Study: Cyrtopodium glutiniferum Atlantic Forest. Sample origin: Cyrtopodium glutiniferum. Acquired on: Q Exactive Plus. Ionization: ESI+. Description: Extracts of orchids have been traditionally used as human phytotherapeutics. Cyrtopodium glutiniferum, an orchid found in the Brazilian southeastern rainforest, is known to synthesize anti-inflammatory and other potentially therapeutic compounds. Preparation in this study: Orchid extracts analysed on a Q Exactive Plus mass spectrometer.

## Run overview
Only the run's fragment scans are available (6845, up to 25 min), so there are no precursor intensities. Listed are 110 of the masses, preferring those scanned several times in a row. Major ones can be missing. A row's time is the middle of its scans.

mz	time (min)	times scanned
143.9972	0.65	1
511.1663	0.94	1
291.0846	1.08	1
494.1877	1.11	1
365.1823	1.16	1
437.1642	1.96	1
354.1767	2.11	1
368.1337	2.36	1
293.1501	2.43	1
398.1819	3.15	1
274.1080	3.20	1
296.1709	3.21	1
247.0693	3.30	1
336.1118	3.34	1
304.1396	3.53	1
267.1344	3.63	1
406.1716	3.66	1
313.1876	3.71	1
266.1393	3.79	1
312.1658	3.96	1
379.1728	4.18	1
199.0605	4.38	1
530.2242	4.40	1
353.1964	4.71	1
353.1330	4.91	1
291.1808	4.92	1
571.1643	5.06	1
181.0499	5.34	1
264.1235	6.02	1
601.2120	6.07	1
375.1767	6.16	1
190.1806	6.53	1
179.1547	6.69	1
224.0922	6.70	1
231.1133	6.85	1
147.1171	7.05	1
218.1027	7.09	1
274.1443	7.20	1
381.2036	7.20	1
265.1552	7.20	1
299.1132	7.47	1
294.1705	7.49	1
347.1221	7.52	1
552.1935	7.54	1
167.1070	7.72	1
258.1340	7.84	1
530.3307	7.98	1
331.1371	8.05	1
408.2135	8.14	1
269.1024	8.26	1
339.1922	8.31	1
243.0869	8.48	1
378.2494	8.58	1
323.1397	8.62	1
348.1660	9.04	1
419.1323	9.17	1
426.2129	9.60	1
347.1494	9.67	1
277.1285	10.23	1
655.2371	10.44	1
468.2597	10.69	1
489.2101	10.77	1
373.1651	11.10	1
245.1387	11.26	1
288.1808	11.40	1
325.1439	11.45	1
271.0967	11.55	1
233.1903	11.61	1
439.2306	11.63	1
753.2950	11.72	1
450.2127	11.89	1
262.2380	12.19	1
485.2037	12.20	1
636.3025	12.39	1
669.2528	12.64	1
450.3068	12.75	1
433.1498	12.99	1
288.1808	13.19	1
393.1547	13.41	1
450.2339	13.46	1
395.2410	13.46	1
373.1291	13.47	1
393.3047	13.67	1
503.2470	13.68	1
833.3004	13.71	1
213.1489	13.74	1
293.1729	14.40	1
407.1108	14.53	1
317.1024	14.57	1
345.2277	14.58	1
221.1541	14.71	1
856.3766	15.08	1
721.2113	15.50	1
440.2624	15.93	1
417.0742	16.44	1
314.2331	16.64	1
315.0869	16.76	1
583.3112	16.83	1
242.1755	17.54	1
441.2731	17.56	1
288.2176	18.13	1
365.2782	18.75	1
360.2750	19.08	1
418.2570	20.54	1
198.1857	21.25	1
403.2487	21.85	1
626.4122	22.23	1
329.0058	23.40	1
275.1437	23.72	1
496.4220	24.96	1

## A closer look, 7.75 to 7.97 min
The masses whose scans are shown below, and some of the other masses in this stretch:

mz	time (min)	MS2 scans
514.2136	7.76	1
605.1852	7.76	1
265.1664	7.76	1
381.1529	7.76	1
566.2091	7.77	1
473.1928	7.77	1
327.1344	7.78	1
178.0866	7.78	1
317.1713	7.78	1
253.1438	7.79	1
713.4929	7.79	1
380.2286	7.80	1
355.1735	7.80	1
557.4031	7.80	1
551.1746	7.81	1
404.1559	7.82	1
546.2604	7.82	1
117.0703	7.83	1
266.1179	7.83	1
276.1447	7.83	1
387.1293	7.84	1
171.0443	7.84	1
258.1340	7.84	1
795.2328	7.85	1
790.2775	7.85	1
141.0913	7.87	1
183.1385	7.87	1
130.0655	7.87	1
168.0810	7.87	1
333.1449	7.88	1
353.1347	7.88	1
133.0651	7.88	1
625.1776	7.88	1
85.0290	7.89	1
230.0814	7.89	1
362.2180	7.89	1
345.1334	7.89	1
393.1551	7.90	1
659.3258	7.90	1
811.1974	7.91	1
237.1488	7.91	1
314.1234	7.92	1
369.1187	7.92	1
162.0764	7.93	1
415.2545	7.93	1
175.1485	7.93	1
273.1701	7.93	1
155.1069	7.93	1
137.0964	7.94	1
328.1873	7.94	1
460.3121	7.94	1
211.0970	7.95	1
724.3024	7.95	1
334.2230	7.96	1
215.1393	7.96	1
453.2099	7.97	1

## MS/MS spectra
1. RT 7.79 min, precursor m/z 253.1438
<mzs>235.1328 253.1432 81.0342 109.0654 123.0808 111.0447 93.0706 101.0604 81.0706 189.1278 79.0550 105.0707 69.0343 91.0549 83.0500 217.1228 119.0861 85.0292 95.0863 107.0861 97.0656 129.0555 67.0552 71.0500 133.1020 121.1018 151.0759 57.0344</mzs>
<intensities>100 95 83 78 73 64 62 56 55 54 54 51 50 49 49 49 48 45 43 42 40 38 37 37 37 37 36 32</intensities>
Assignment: Neutral losses: 2 H2O to 217.1228, CH2O2 + H2O to 189.1278, C5H8O4 to 121.1018, C6H10O4 to 107.0861. Fragments with one fitting formula: 133.1020 C10H13+, 129.0555 C6H9O3+, 123.0808 C8H11O+, 121.1018 C9H13+, 119.0861 C9H11+, 111.0447 C6H7O2+, 109.0654 C7H9O+, 107.0861 C8H11+, 105.0707 C8H9+, 101.0604 C5H9O2+, 97.0656 C6H9O+, 95.0863 C7H11+, 93.0706 C7H9+, 91.0549 C7H7+, 85.0292 C4H5O2+, 83.0500 C5H7O+, 81.0706 C6H9+, 81.0342 C5H5O+, 79.0550 C6H7+, 71.0500 C4H7O+, 69.0343 C4H5O+. Often a marker: 91.0549 (benzyl or tropylium); isomers are possible.

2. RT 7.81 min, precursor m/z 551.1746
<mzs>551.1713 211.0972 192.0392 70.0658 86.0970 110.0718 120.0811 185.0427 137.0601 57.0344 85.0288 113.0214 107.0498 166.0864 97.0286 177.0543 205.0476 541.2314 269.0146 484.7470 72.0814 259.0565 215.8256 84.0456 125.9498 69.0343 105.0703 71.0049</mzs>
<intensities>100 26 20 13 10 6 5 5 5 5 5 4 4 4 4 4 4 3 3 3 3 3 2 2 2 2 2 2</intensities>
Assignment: Fragments with one fitting formula: 120.0811 C8H10N+, 110.0718 C5H8N3+, 107.0498 C7H7O+, 105.0703 C8H9+, 97.0286 C5H5O2+, 86.0970 C5H12N+, 85.0288 C4H5O2+, 72.0814 C4H10N+, 70.0658 C4H8N+, 69.0343 C4H5O+. Often a marker: 120.0811 (phenylalanine immonium), 110.0718 (histidine immonium), 86.0970 (leucine or isoleucine immonium); isomers are possible.

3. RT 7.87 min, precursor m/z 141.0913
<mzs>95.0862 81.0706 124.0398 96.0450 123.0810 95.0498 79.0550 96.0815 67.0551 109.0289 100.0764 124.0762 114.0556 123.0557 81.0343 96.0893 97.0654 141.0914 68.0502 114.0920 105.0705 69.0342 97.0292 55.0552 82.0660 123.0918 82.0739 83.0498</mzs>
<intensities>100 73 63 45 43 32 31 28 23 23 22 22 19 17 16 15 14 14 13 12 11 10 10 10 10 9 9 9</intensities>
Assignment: Likely formula C8H12O2 ([M+H]+, ion C8H13O2+).
Peaks:
141.0914 = C8H13O2+ (precursor)
123.0810 = C8H11O+ (H2O lost)
105.0705 = C8H9+ (2 H2O lost)
97.0654 = C6H9O+ (C2H4O lost)
97.0292 = C5H5O2+ (C3H8 lost)
95.0862 = C7H11+ (CH2O2 lost)
95.0498 = C6H7O+ (C2H6O lost)
83.0498 = C5H7O+ (C3H6O lost)
81.0706 = C6H9+ (C2H4O2 lost)
81.0343 = C5H5O+ (C3H8O lost)
79.0550 = C6H7+ (C2H6O2 lost)
69.0342 = C4H5O+ (C4H8O lost)
67.0551 = C5H7+ (C3H6O2 lost)
55.0552 = C4H7+ (C4H6O2 lost)

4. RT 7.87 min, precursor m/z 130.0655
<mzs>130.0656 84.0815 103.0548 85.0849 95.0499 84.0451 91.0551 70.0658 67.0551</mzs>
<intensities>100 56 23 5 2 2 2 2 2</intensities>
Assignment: Best ion formula, uncertain: C9H8N+. The call may need more than this one scan.

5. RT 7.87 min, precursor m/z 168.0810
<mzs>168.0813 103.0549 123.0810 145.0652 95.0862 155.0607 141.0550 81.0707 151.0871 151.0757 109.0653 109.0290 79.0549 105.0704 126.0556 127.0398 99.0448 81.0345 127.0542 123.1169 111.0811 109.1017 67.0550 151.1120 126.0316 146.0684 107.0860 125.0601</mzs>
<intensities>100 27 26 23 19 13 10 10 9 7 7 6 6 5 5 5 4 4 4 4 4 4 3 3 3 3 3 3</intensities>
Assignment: Fragments with one fitting formula: 79.0549 C6H7+, 67.0550 C5H7+.

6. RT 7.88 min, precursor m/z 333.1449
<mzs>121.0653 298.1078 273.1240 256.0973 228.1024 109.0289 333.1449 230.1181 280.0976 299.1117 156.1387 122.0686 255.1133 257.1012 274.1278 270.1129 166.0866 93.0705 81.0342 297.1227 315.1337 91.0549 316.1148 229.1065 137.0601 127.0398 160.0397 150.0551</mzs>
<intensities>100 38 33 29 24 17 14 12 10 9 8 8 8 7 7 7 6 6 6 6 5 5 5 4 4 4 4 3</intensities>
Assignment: Best ion formula, uncertain: C17H21N2O5+.
Peaks:
333.1449 = C17H21N2O5+ (precursor)
280.0976 = C17H14NO3+ (2 H2O + NH3 lost)
273.1240 = C15H17N2O3+ (C2H4O2 lost)
256.0973 = C15H14NO3+ (C2H7NO2 lost)
255.1133 = C15H15N2O2+ (C2H6O3 lost)
230.1181 = C14H16NO2+
228.1024 = C14H14NO2+
166.0866 = C9H12NO2+
137.0601 = C8H9O2+
121.0653 = C8H9O+
109.0289 = C6H5O2+
93.0705 = C7H9+
91.0549 = C7H7+
81.0342 = C5H5O+

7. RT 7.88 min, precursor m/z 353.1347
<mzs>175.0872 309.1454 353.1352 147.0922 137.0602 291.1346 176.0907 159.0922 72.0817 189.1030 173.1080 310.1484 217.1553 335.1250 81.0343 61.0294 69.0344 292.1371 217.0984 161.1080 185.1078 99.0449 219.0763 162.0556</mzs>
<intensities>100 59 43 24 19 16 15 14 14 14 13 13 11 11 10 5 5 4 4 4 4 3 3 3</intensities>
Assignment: [M+H]+ of C16H20N2O7, probably Cc1cc2nc(C(=O)O)c(=O)n(CC(O)C(O)C(O)CO)c2cc1C.
Peaks:
353.1352 = C16H21N2O7+ (precursor)
335.1250 = C16H19N2O6+ (H2O lost)
309.1454 = C15H21N2O5+ (CO2 lost)
291.1346 = C15H19N2O4+ (CH2O3 lost)
217.0984 = C12H13N2O2+
189.1030 = C11H13N2O+
175.0872 = C10H11N2O+
173.1080 = C11H13N2+
159.0922 = C10H11N2+
147.0922 = C9H11N2+
137.0602 = C8H9O2+
81.0343 = C5H5O+
72.0817 = C4H10N+
69.0344 = C4H5O+
61.0294 = C2H5O2+
Structure candidates for C16H20N2O7 [M+H]+, most likely first:
0.71 Cc1cc2nc(C(=O)O)c(=O)n(CC(O)C(O)C(O)CO)c2cc1C
0.29 not listed

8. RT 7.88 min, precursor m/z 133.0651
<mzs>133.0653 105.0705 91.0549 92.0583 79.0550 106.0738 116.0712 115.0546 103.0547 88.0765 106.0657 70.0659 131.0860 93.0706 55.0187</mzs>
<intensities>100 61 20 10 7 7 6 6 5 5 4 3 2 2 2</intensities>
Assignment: Ion formula C9H9O+; adduct and structure open. A better scan would help confirm this.
Peaks:
133.0653 = C9H9O+ (precursor)
115.0546 = C9H7+ (H2O lost)
105.0705 = C8H9+ (CO lost)
103.0547 = C8H7+ (CH2O lost)
91.0549 = C7H7+ (C2H2O lost)
79.0550 = C6H7+ (C3H2O lost)

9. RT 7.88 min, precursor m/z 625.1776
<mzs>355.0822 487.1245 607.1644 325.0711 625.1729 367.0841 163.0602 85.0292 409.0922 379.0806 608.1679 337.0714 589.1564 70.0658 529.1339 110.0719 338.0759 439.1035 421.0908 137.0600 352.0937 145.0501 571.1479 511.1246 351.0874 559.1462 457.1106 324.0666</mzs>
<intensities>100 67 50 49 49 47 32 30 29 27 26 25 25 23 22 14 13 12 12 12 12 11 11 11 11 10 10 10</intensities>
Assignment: Neutral losses: 3 H2O to 571.1479. Fragments with one fitting formula: 145.0501 C6H9O4+, 110.0719 C5H8N3+, 85.0292 C4H5O2+, 70.0658 C4H8N+. Often a marker: 70.0658 (proline immonium); isomers are possible.

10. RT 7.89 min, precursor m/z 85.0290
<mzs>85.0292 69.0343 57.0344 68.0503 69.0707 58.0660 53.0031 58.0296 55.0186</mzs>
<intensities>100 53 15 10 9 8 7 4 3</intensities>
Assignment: Best ion formula, uncertain: C4H5O2+.

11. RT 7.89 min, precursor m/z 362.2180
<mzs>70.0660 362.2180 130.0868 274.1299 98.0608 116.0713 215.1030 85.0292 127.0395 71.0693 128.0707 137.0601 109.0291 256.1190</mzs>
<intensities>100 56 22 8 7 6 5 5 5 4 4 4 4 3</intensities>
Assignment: Best ion formula, uncertain: C17H32NO7+. Another ion of the same compound would help confirm this.
Peaks:
362.2180 = C17H32NO7+ (precursor)
274.1299 = C12H20NO6+ (C5H12O lost)
130.0868 = C6H12NO2+
127.0395 = C6H7O3+
116.0713 = C5H10NO2+
98.0608 = C5H8NO+
85.0292 = C4H5O2+
70.0660 = C4H8N+

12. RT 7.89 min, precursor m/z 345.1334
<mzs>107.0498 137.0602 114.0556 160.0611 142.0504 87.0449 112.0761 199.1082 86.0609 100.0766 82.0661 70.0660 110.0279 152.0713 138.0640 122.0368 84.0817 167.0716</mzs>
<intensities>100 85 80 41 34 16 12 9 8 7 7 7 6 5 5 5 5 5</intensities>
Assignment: Best ion formula, uncertain: C19H21O6+. A better scan would help confirm this.
Peaks:
167.0716 = C9H11O3+
137.0602 = C8H9O2+
107.0498 = C7H7O+
87.0449 = C4H7O2+

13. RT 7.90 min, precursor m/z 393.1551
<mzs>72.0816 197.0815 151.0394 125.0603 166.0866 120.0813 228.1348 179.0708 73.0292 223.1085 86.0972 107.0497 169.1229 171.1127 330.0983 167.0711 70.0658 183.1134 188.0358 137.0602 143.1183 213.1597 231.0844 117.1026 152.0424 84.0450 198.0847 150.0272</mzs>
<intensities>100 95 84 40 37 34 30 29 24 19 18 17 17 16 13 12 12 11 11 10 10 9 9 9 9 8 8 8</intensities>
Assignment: The ion at 197.0815 would be the monomer if this is a proton-bound dimer. Fragments with one fitting formula: 169.1229 C10H17O2+, 167.0711 C9H11O3+, 151.0394 C8H7O3+, 143.1183 C7H15N2O+, 125.0603 C7H9O2+, 120.0813 C8H10N+, 117.1026 C5H13N2O+, 107.0497 C7H7O+, 86.0972 C5H12N+, 84.0450 C4H6NO+, 73.0292 C3H5O2+, 72.0816 C4H10N+, 70.0658 C4H8N+. Often a marker: 120.0813 (phenylalanine immonium), 86.0972 (leucine or isoleucine immonium); isomers are possible.

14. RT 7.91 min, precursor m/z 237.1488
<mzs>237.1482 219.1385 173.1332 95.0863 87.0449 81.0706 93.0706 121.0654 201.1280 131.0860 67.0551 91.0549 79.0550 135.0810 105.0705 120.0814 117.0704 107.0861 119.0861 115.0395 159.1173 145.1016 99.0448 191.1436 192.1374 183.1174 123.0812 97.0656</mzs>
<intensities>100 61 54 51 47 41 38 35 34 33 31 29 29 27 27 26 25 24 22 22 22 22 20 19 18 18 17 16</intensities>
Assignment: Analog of 8-[3-oxo-2-[(E)-pent-2-enyl]cyclopenten-1-yl]octanoic acid (CCC=CCC1=C(CCCCCCCC(=O)O)CCC1=O); mass difference -56.0626, -C4H8. Ion C14H21O3+, neutral C14H20O3. The formula is firmer than the structure.
Peaks:
237.1482 = C14H21O3+ (precursor)
219.1385 = C14H19O2+ (H2O lost)
201.1280 = C14H17O+ (2 H2O lost)
191.1436 = C13H19O+ (CH2O2 lost)
183.1174 = C14H15+ (3 H2O lost)
173.1332 = C13H17+ (CH2O2 + H2O lost)
159.1173 = C12H15+ (C2H6O3 lost)
145.1016 = C11H13+ (C3H8O3 lost)
135.0810 = C9H11O+
131.0860 = C10H11+
123.0812 = C8H11O+
121.0654 = C8H9O+
119.0861 = C9H11+
117.0704 = C9H9+
107.0861 = C8H11+
105.0705 = C8H9+
97.0656 = C6H9O+
95.0863 = C7H11+
93.0706 = C7H9+
91.0549 = C7H7+
81.0706 = C6H9+
79.0550 = C6H7+

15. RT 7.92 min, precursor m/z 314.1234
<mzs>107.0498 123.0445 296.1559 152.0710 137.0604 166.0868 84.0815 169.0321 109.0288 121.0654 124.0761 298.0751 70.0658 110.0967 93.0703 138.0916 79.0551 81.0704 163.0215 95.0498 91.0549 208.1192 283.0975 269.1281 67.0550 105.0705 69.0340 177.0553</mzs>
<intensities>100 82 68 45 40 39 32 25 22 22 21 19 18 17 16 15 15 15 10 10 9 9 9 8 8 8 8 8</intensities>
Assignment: Best ion formula, uncertain: C14H20NO7+. Another ion of the same compound would help confirm this.
Peaks:
177.0553 = C10H9O3+
166.0868 = C9H12NO2+
152.0710 = C8H10NO2+
138.0916 = C8H12NO+
137.0604 = C8H9O2+
124.0761 = C7H10NO+
123.0445 = C7H7O2+
121.0654 = C8H9O+
110.0967 = C7H12N+
109.0288 = C6H5O2+
107.0498 = C7H7O+
105.0705 = C8H9+
95.0498 = C6H7O+
93.0703 = C7H9+
91.0549 = C7H7+
84.0815 = C5H10N+
81.0704 = C6H9+
79.0551 = C6H7+
70.0658 = C4H8N+
69.0340 = C4H5O+
67.0550 = C5H7+

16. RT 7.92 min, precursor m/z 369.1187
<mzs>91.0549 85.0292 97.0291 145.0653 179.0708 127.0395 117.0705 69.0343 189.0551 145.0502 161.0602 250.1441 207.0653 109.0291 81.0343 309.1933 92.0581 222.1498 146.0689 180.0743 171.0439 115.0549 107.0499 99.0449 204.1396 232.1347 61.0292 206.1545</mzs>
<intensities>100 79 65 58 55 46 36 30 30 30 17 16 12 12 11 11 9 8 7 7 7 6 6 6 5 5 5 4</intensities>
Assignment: Ion formula C17H21O9+; adduct and structure open.
Peaks:
207.0653 = C11H11O4+
189.0551 = C11H9O3+
179.0708 = C10H11O3+
161.0602 = C10H9O2+
145.0653 = C10H9O+
145.0502 = C6H9O4+
127.0395 = C6H7O3+
117.0705 = C9H9+
115.0549 = C9H7+
109.0291 = C6H5O2+
107.0499 = C7H7O+
99.0449 = C5H7O2+
97.0291 = C5H5O2+
91.0549 = C7H7+
85.0292 = C4H5O2+
81.0343 = C5H5O+
69.0343 = C4H5O+
61.0292 = C2H5O2+

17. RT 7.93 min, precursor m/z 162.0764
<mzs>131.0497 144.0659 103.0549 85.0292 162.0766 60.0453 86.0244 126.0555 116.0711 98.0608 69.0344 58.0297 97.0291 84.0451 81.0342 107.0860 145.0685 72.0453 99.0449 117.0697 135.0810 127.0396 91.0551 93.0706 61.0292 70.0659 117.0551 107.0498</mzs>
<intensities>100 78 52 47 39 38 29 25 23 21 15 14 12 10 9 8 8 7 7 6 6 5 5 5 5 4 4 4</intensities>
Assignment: Ion formula C6H12NO4+; adduct and structure open.
Peaks:
162.0766 = C6H12NO4+ (precursor)
144.0659 = C6H10NO3+ (H2O lost)
127.0396 = C6H7O3+ (H2O + NH3 lost)
126.0555 = C6H8NO2+ (2 H2O lost)
117.0551 = C5H9O3+ (CH3NO lost)
116.0711 = C5H10NO2+ (CH2O2 lost)
99.0449 = C5H7O2+ (CH5NO2 lost)
98.0608 = C5H8NO+ (CH2O2 + H2O lost)
97.0291 = C5H5O2+
86.0244 = C3H4NO2+ (C3H8O2 lost)
85.0292 = C4H5O2+ (C2H7NO2 lost)
84.0451 = C4H6NO+ (C2H6O3 lost)
81.0342 = C5H5O+
72.0453 = C3H6NO+ (C3H6O3 lost)
70.0659 = C4H8N+ (C2H4O4 lost)
69.0344 = C4H5O+ (C2H7NO3 lost)
61.0292 = C2H5O2+
60.0453 = C2H6NO+
58.0297 = C2H4NO+
Structure candidates, most likely first:
0.11 2-amino-3,4,5,6-tetrahydroxyhexanal, NC(C=O)C(O)C(O)C(O)CO as [M+H-H2O]+
0.05 Glucosamine, NC1C(O)OC(CO)C(O)C1O as [M+H-H2O]+
0.03 3-amino-2,3-dideoxy-scyllo-inosose, NC1CC(=O)C(O)C(O)C1O as [M+H]+
0.81 not listed

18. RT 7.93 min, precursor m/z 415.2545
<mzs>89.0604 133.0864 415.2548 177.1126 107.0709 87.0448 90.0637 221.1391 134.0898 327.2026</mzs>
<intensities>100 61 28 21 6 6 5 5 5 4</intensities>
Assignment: [M+H]+, C18H38O10, OCCOCCOCCOCCOCCOCCOCCOCCOCCO, Nonaethylene glycol [level 2].
Peaks:
415.2548 = C18H39O10+ (precursor)
327.2026 = C14H31O8+ (piece *OCCOCCOCCOCCOCCOCCOCCO)
221.1391 = C10H21O5+ (piece *CCOCCOCCOCCOCCO)
177.1126 = C8H17O4+ (piece *CCOCCOCCOCCO)
133.0864 = C6H13O3+ (piece *CCOCCOCCO)
107.0709 = C4H11O3+ (piece *OCCOCCO)
89.0604 = C4H9O2+ (piece *CCOCCO)
87.0448 = C4H7O2+

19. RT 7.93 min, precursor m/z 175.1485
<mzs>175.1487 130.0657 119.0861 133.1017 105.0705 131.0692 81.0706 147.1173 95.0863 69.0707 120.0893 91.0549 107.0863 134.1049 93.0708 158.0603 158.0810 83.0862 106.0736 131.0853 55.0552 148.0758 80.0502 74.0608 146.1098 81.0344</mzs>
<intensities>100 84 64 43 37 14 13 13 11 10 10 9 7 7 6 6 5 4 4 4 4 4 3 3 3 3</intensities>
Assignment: Ion formula C13H19+; adduct and structure open.
Peaks:
175.1487 = C13H19+ (precursor)
147.1173 = C11H15+ (C2H4 lost)
133.1017 = C10H13+ (C3H6 lost)
131.0853 = C10H11+ (C3H8 lost)
119.0861 = C9H11+ (C4H8 lost)
107.0863 = C8H11+ (C5H8 lost)
105.0705 = C8H9+ (C5H10 lost)
95.0863 = C7H11+ (C6H8 lost)
93.0708 = C7H9+ (C6H10 lost)
91.0549 = C7H7+ (C6H12 lost)
83.0862 = C6H11+ (C7H8 lost)
81.0706 = C6H9+ (C7H10 lost)
69.0707 = C5H9+
55.0552 = C4H7+
Structure candidates for C13H20O [M+H-H2O]+, most likely first:
0.12 2,5,5-trimethyl-1,3,6,7-tetrahydronaphthalen-2-ol, CC1(O)CC=C2C(=CCCC2(C)C)C1
0.03 CC1=CC2=CC(O)CC(C)(C)C2CC1 (in silico)
0.85 not listed

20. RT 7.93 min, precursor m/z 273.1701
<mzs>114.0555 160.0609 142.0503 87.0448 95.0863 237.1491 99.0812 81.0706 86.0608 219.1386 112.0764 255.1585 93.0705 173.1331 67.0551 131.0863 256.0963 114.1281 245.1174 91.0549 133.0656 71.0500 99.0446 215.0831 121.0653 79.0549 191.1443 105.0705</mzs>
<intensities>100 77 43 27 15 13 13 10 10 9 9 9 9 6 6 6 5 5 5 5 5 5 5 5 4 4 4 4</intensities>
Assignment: Best ion formula, uncertain: C14H25O5+. Much of the strong signal is not assigned to this ion.

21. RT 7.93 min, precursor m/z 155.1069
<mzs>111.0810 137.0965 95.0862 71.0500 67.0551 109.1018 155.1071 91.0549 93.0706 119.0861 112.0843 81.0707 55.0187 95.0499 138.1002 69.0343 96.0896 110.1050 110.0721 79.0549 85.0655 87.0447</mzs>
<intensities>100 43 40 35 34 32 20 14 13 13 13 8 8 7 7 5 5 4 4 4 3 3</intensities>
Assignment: Ion formula C9H15O2+; adduct and structure open.
Peaks:
155.1071 = C9H15O2+ (precursor)
137.0965 = C9H13O+ (H2O lost)
119.0861 = C9H11+ (2 H2O lost)
111.0810 = C7H11O+ (C2H4O lost)
109.1018 = C8H13+ (CH2O2 lost)
95.0862 = C7H11+ (C2H4O2 lost)
95.0499 = C6H7O+ (C3H8O lost)
93.0706 = C7H9+ (C2H6O2 lost)
91.0549 = C7H7+
81.0707 = C6H9+ (C3H6O2 lost)
71.0500 = C4H7O+ (C5H8O lost)
69.0343 = C4H5O+ (C5H10O lost)
67.0551 = C5H7+ (C4H8O2 lost)
55.0187 = C3H3O+

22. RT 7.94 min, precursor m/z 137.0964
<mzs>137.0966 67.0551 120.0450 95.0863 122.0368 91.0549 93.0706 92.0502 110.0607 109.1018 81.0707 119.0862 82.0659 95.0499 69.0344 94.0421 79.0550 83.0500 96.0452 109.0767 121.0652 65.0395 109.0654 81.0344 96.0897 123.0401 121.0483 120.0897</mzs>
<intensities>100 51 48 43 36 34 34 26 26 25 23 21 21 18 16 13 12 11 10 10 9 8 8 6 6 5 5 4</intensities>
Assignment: Ion formula C9H13O+; adduct and structure open.
Peaks:
137.0966 = C9H13O+ (precursor)
121.0652 = C8H9O+ (CH4 lost)
119.0862 = C9H11+ (H2O lost)
109.1018 = C8H13+ (CO lost)
109.0654 = C7H9O+ (C2H4 lost)
95.0863 = C7H11+ (C2H2O lost)
95.0499 = C6H7O+ (C3H6 lost)
94.0421 = C6H6O+•
93.0706 = C7H9+ (C2H4O lost)
91.0549 = C7H7+ (C2H6O lost)
83.0500 = C5H7O+ (C4H6 lost)
81.0707 = C6H9+ (C3H4O lost)
81.0344 = C5H5O+ (C4H8 lost)
79.0550 = C6H7+ (C3H6O lost)
69.0344 = C4H5O+ (C5H8 lost)
67.0551 = C5H7+ (C4H6O lost)
65.0395 = C5H5+ (C4H8O lost)

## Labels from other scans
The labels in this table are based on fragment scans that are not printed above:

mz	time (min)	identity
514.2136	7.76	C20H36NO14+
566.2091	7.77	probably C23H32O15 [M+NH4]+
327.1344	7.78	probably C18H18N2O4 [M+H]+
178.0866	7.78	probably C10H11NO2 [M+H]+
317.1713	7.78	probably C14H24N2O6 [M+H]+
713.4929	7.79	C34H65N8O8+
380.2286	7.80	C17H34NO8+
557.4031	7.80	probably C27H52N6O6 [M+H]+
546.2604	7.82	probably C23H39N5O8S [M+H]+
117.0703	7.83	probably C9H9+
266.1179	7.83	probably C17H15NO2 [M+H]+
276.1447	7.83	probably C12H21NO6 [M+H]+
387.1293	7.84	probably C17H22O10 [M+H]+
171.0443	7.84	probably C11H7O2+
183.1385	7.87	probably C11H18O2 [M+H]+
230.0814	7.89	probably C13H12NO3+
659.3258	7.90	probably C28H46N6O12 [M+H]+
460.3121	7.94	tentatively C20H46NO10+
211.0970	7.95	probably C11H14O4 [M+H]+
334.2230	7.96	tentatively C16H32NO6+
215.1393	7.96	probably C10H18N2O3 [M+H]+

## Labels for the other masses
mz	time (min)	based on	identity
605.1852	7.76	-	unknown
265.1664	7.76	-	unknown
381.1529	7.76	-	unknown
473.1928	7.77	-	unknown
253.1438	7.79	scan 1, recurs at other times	unknown (perhaps background, or a peak's tail)
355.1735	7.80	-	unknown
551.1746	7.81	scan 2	unknown
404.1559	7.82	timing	probably [M+NH4]+ of the molecule that gives 387.1293 (C17H22O10)
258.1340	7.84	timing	probably [M+H-H2O]+ of the molecule that gives 276.1447 (C12H21NO6)
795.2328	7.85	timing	probably [2M+Na]+ of the molecule that gives 387.1293 (C17H22O10)
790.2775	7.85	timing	probably [2M+NH4]+ of the molecule that gives 387.1293 (C17H22O10)
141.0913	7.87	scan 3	probably C8H12O2 [M+H]+
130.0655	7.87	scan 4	tentatively C9H8N+
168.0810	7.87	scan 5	unknown
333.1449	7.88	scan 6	tentatively C17H21N2O5+
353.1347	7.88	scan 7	likely Cc1cc2nc(C(=O)O)c(=O)n(CC(O)C(O)C(O)CO)c2cc1C, C16H20N2O7 [M+H]+
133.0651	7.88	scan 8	probably C9H9O+
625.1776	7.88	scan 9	unknown
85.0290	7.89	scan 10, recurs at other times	tentatively C4H5O2+ (perhaps background, or a peak's tail)
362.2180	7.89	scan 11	tentatively C17H32NO7+
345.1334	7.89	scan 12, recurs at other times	tentatively C19H21O6+ (perhaps background, or a peak's tail)
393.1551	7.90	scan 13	unknown
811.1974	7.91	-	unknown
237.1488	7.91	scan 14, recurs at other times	C14H21O3+ (perhaps background, or a peak's tail)
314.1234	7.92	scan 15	tentatively C14H20NO7+
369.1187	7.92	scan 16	C17H21O9+
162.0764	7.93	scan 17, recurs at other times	C6H12NO4+ (perhaps background, or a peak's tail)
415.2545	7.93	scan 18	putatively Nonaethylene glycol, C18H38O10 [M+H]+, usually a lab contaminant
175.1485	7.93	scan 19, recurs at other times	C13H19+ (perhaps background, or a peak's tail)
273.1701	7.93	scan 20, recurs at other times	tentatively C14H25O5+ (the spectrum may be mixed) (perhaps background, or a peak's tail)
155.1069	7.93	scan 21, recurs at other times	C9H15O2+ (perhaps background, or a peak's tail)
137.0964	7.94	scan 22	C9H13O+
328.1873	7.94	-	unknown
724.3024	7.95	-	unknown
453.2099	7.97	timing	probably [M+K]+ of the molecule that gives 415.2545 (putatively Nonaethylene glycol), usually a lab contaminant

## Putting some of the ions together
- At 7.83 min, 2 masses probably come from one molecule, C12H21NO6: 276.1447 [M+H]+ and 258.1340 [M+H-H2O]+.
- At 7.84 min, 4 masses probably come from one molecule, C17H22O10: 387.1293 [M+H]+, 404.1559 [M+NH4]+, 795.2328 [2M+Na]+ and 790.2775 [2M+NH4]+.
- At 7.93 min, 2 masses probably come from one molecule, putatively Nonaethylene glycol (C18H38O10), usually a lab contaminant: 415.2545 [M+H]+ and 453.2099 [M+K]+.